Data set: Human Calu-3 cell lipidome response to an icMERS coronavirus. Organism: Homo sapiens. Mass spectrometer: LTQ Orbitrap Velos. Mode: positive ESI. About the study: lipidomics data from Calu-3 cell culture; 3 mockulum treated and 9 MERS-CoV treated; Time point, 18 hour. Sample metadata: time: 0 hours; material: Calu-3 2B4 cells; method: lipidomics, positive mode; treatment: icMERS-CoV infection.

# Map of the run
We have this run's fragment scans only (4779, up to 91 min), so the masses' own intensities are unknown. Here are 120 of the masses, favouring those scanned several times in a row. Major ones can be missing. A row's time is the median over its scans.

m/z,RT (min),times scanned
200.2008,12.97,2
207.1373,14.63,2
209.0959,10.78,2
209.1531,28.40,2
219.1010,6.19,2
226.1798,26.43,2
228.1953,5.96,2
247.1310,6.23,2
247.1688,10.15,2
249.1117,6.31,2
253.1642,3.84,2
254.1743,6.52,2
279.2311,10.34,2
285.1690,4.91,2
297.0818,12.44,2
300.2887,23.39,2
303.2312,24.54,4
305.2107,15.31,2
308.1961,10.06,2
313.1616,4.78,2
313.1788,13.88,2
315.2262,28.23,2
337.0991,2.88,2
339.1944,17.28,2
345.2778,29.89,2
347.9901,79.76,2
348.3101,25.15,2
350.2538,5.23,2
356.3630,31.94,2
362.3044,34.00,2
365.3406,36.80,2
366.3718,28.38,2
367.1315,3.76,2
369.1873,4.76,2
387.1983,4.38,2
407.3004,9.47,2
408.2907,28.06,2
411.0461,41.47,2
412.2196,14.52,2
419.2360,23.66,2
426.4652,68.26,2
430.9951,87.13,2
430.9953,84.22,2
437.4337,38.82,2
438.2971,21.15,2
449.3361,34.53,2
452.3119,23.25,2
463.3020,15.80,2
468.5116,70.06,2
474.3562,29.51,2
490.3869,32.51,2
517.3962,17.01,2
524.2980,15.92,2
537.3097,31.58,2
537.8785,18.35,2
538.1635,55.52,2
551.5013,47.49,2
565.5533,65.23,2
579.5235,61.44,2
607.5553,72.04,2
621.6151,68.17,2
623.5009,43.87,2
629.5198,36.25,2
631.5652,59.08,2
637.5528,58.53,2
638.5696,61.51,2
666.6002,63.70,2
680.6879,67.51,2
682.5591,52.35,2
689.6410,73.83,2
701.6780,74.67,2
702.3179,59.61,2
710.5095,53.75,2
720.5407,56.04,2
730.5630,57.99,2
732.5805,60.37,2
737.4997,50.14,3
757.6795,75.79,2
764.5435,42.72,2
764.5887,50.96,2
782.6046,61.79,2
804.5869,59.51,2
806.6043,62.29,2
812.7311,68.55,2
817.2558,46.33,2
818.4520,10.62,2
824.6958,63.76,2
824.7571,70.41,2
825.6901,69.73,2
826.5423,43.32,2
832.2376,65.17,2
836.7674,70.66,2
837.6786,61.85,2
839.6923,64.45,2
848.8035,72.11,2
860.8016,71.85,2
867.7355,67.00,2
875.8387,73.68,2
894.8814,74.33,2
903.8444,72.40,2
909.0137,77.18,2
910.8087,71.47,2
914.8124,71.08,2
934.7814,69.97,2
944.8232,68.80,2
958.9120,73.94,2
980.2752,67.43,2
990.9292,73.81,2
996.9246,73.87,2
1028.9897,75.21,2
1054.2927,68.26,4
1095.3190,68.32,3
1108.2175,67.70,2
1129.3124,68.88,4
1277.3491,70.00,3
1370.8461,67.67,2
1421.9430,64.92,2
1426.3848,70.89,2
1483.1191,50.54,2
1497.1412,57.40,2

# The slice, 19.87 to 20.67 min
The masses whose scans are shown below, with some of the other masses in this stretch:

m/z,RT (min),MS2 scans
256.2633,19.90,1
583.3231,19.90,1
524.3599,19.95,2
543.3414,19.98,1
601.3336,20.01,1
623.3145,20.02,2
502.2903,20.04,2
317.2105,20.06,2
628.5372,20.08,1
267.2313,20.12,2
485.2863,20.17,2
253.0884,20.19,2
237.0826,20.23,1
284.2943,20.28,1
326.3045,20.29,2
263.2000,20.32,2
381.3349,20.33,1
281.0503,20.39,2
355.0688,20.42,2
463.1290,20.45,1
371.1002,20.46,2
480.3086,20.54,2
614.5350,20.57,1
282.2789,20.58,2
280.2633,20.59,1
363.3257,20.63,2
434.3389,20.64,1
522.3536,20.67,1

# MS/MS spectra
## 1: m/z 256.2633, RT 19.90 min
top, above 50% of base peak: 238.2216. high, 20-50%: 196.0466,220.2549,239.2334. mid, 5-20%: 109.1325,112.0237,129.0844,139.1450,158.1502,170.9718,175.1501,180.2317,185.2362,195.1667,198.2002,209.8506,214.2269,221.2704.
Tentative composition C16H34NO+. A better scan would help confirm this. Some main peaks are unassigned, so the spectrum may be mixed.

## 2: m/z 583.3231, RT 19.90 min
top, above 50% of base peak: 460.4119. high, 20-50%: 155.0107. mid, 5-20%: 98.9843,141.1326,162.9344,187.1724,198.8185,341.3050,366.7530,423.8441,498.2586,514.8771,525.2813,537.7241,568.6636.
Tentative composition C27H52O11P+. A better scan would help confirm this.

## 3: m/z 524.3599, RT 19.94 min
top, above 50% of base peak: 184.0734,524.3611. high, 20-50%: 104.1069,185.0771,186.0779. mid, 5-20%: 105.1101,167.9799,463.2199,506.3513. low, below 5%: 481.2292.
The ion is C26H53NO7P+. The selected precursor is its M+2 isotope peak.

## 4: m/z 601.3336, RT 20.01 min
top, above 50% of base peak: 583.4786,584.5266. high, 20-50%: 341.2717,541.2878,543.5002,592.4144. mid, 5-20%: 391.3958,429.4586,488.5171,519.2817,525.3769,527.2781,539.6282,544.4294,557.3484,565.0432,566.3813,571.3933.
Tentative composition C27H54O12P+. A better scan would help confirm this. Some main peaks are unassigned, so the spectrum may be mixed.

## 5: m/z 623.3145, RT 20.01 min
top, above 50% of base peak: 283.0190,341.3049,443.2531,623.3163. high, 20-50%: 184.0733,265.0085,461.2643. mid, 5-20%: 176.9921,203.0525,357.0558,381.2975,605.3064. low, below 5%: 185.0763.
Precursor loses H2O to 605.3064, C6H10O5 to 461.2643, C6H12O6 to 443.2531. No formula scored well. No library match.

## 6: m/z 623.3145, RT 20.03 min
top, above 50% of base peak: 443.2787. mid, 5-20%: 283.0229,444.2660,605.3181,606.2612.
Tentatively the lipid LPI 18:0 (C27H53O12P, [M+Na]+). A better scan would help confirm this.

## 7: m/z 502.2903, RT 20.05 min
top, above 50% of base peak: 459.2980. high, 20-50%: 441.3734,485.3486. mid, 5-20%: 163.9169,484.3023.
The ion is C23H46NNaO7P+. A better scan would help confirm this. Some main peaks are unassigned, so the spectrum may be mixed.

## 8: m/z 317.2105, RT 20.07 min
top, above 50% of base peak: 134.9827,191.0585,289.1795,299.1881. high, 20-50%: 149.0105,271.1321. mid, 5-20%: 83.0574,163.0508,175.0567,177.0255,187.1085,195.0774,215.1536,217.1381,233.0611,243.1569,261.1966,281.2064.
Tentative composition C20H29O3+.

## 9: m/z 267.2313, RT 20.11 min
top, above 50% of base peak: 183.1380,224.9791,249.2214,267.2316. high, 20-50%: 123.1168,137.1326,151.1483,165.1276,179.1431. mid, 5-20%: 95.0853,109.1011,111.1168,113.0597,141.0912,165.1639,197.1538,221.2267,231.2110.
C17H31O2+; most likely C17H30O2 as [M+H]+. No structure assigned.
Assigned peaks:
95.0853 = C7H11+
109.1011 = C8H13+
111.1168 = C8H15+
113.0597 = C6H9O2+
123.1168 = C9H15+
137.1326 = C10H17+
141.0912 = C8H13O2+
151.1483 = C11H19+
165.1276 = C11H17O+
165.1639 = C12H21+
179.1431 = C12H19O+ (C5H12O lost)
183.1380 = C11H19O2+ (C6H12 lost)
197.1538 = C12H21O2+ (C5H10 lost)
221.2267 = C16H29+ (CH2O2 lost)
231.2110 = C17H27+ (2 H2O lost)
249.2214 = C17H29O+ (H2O lost)
267.2316 = C17H31O2+ precursor
Chance of each structure for C17H30O2 [M+H]+:
4-dodecyl-2-methyl-2H-furan-5-one, CCCCCCCCCCCCC1=CC(C)OC1=O, p=22%
Capensifuranone, CCCC(C)CC(C)CC(C)C1OC(=O)C(C)=C1C, p=7%
2-heptyl-4-hexyl-2H-furan-5-one, CCCCCCCC1C=C(CCCCCC)C(=O)O1, p=6%
other, p=65%

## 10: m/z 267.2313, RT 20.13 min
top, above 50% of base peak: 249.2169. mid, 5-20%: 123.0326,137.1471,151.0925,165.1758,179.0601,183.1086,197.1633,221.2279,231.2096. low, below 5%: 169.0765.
Tentative composition C17H31O2+.

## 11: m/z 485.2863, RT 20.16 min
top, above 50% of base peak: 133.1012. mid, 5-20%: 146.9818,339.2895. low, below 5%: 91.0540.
Tentatively CCCc1ccc(C2OC(C(O)CO)C3OC(c4ccc(CCC)cc4)OC(CCC)C3O2)cc1 (C29H40O6, [M+H]+).
Assigned peaks:
91.0540 = C7H7+
133.1012 = C10H13+
Chance of each structure for C29H40O6 [M+H]+:
CCCc1ccc(C2OC(C(O)CO)C3OC(c4ccc(CCC)cc4)OC(CCC)C3O2)cc1, p=60%
other, p=40%

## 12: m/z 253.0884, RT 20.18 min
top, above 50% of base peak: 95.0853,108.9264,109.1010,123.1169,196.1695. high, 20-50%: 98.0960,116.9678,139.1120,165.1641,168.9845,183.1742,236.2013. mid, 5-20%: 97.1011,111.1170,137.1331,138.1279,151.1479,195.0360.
Fragments with one fitting formula: 139.1120 C9H15O+, 123.1169 C9H15+, 111.1170 C8H15+, 109.1010 C8H13+, 97.1011 C7H13+, 95.0853 C7H11+. No formula scored well. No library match.

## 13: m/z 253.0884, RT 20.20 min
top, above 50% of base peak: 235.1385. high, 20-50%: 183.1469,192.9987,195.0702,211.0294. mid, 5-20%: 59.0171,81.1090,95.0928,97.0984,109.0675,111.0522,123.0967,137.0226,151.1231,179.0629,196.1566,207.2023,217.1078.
No formula scored well. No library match.

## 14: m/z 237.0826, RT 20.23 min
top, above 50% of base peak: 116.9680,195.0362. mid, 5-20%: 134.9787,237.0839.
Likely inorganic or metal-containing ion.

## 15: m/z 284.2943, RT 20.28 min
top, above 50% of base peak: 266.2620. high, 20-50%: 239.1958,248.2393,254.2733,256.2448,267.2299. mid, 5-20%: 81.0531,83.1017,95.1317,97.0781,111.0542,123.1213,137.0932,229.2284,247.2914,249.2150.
Tentative composition C18H38NO+. Some main peaks are unassigned, so the spectrum may be mixed.

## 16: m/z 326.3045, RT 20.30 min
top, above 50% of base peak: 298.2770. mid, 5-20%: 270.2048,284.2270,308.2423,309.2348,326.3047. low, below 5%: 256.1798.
The ion is C20H40NO2+.

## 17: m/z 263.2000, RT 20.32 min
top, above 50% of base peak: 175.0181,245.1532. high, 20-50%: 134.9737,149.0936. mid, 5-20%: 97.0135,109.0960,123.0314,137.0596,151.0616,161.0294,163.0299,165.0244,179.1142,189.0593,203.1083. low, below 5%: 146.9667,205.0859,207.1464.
The ion is C17H27O2+. A better scan would help confirm this. Some main peaks are unassigned, so the spectrum may be mixed.

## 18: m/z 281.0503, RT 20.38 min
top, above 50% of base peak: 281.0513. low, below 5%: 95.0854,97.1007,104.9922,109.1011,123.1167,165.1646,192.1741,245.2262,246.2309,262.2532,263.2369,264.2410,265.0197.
No formula scored well. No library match.

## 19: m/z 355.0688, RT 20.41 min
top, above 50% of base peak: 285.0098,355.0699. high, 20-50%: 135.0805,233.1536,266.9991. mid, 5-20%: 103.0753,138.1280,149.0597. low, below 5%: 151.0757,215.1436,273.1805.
Likely siloxane background ion.

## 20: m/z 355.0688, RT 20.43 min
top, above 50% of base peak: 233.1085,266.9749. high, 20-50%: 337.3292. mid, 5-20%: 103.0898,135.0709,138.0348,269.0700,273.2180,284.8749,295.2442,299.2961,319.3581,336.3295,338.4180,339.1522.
Likely siloxane background ion. A better scan would help confirm this.

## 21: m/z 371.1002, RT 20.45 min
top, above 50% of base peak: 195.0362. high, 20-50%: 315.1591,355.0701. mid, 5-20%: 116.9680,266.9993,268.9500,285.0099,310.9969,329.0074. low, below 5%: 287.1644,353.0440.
Likely siloxane background ion.

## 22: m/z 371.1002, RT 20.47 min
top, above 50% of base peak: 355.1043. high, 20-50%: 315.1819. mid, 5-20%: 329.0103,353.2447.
Likely siloxane background ion. A better scan would help confirm this.

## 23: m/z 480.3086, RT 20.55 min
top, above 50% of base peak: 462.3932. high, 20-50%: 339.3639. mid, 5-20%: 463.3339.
The ion is C23H47NO7P+. A better scan would help confirm this. Some main peaks are unassigned, so the spectrum may be mixed.

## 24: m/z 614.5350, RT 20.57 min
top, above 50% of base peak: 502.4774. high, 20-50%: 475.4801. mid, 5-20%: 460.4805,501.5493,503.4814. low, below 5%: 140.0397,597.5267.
Likely inorganic or metal-containing ion. A better scan would help confirm this.

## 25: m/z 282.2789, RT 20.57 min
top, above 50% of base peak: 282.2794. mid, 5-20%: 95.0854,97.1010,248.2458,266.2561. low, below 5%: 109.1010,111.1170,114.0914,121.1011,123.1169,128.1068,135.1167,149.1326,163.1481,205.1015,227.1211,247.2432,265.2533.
The ion is C18H36NO+.
Assigned peaks:
95.0854 = C7H11+
97.1010 = C7H13+
109.1010 = C8H13+
111.1170 = C8H15+
114.0914 = C6H12NO+
121.1011 = C9H13+
123.1169 = C9H15+
128.1068 = C7H14NO+
135.1167 = C10H15+
149.1326 = C11H17+
247.2432 = C18H31+ (H2O + NH3 lost)
265.2533 = C18H33O+ (NH3 lost)
282.2794 = C18H36NO+ precursor

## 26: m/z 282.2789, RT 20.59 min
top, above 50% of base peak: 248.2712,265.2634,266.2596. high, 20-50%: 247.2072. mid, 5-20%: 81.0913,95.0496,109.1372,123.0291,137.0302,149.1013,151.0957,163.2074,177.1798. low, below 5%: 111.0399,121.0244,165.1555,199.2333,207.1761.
Tentative composition C18H36NO+. A better scan would help confirm this. Some main peaks are unassigned, so the spectrum may be mixed.

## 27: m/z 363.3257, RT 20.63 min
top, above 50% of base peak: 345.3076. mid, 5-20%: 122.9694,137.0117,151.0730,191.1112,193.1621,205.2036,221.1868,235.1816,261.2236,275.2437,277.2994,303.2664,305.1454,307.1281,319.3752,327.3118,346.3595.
Tentative composition C24H43O2+. A better scan would help confirm this. Some main peaks are unassigned, so the spectrum may be mixed.

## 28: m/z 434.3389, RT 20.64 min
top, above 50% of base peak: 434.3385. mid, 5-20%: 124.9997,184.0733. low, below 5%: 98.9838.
C23H49NO4P+; most likely C23H48NO4P as [M+H]+. No structure assigned. Likely class: Organonitrogen compounds.
Assigned peaks:
98.9838 = H4O4P+
124.9997 = C2H6O4P+
184.0733 = C5H15NO4P+
434.3385 = C23H49NO4P+ precursor

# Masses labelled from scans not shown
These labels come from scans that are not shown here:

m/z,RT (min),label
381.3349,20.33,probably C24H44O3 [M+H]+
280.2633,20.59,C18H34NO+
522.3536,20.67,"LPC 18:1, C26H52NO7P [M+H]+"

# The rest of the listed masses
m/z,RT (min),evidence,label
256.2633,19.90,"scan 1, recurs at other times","tentatively C16H34NO+ (the spectrum may be mixed) (perhaps background, or a peak's tail)"
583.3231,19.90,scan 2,tentatively C27H52O11P+
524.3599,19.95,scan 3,perhaps an isotope peak of C26H53NO7P+
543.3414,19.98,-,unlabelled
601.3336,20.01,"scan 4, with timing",probably [M+H]+ of the molecule that gives 623.3145 (tentatively LPI 18:0)
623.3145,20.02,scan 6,"tentatively LPI 18:0, C27H53O12P [M+Na]+"
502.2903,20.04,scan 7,probably C23H46NNaO7P+ (the spectrum may be mixed)
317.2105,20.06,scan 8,tentatively C20H29O3+
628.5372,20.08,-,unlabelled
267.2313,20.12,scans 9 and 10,probably C17H30O2 [M+H]+
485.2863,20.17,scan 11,"tentatively CCCc1ccc(C2OC(C(O)CO)C3OC(c4ccc(CCC)cc4)OC(CCC)C3O2)cc1, C29H40O6 [M+H]+"
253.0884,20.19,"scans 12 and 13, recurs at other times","unlabelled (perhaps background, or a peak's tail)"
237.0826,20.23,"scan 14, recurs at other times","probably an inorganic or metal-containing ion (perhaps background, or a peak's tail)"
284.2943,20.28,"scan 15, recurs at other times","tentatively C18H38NO+ (the spectrum may be mixed) (perhaps background, or a peak's tail)"
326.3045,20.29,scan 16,probably C20H40NO2+
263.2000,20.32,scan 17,probably C17H27O2+ (the spectrum may be mixed)
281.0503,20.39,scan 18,unlabelled
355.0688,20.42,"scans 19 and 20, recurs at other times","probably a siloxane background ion (perhaps background, or a peak's tail)"
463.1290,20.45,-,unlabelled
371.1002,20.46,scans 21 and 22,probably a siloxane background ion
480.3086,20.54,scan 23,probably C23H47NO7P+ (the spectrum may be mixed)
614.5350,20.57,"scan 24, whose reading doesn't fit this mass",unlabelled
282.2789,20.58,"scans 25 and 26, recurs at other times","C18H36NO+ (perhaps background, or a peak's tail)"
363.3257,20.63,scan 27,tentatively C24H43O2+ (the spectrum may be mixed)
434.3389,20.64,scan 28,probably C23H48NO4P [M+H]+

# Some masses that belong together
- At 20.02 min, 2 masses probably come from one molecule, tentatively LPI 18:0 (C27H53O12P): 623.3145 [M+Na]+ and 601.3336 [M+H]+.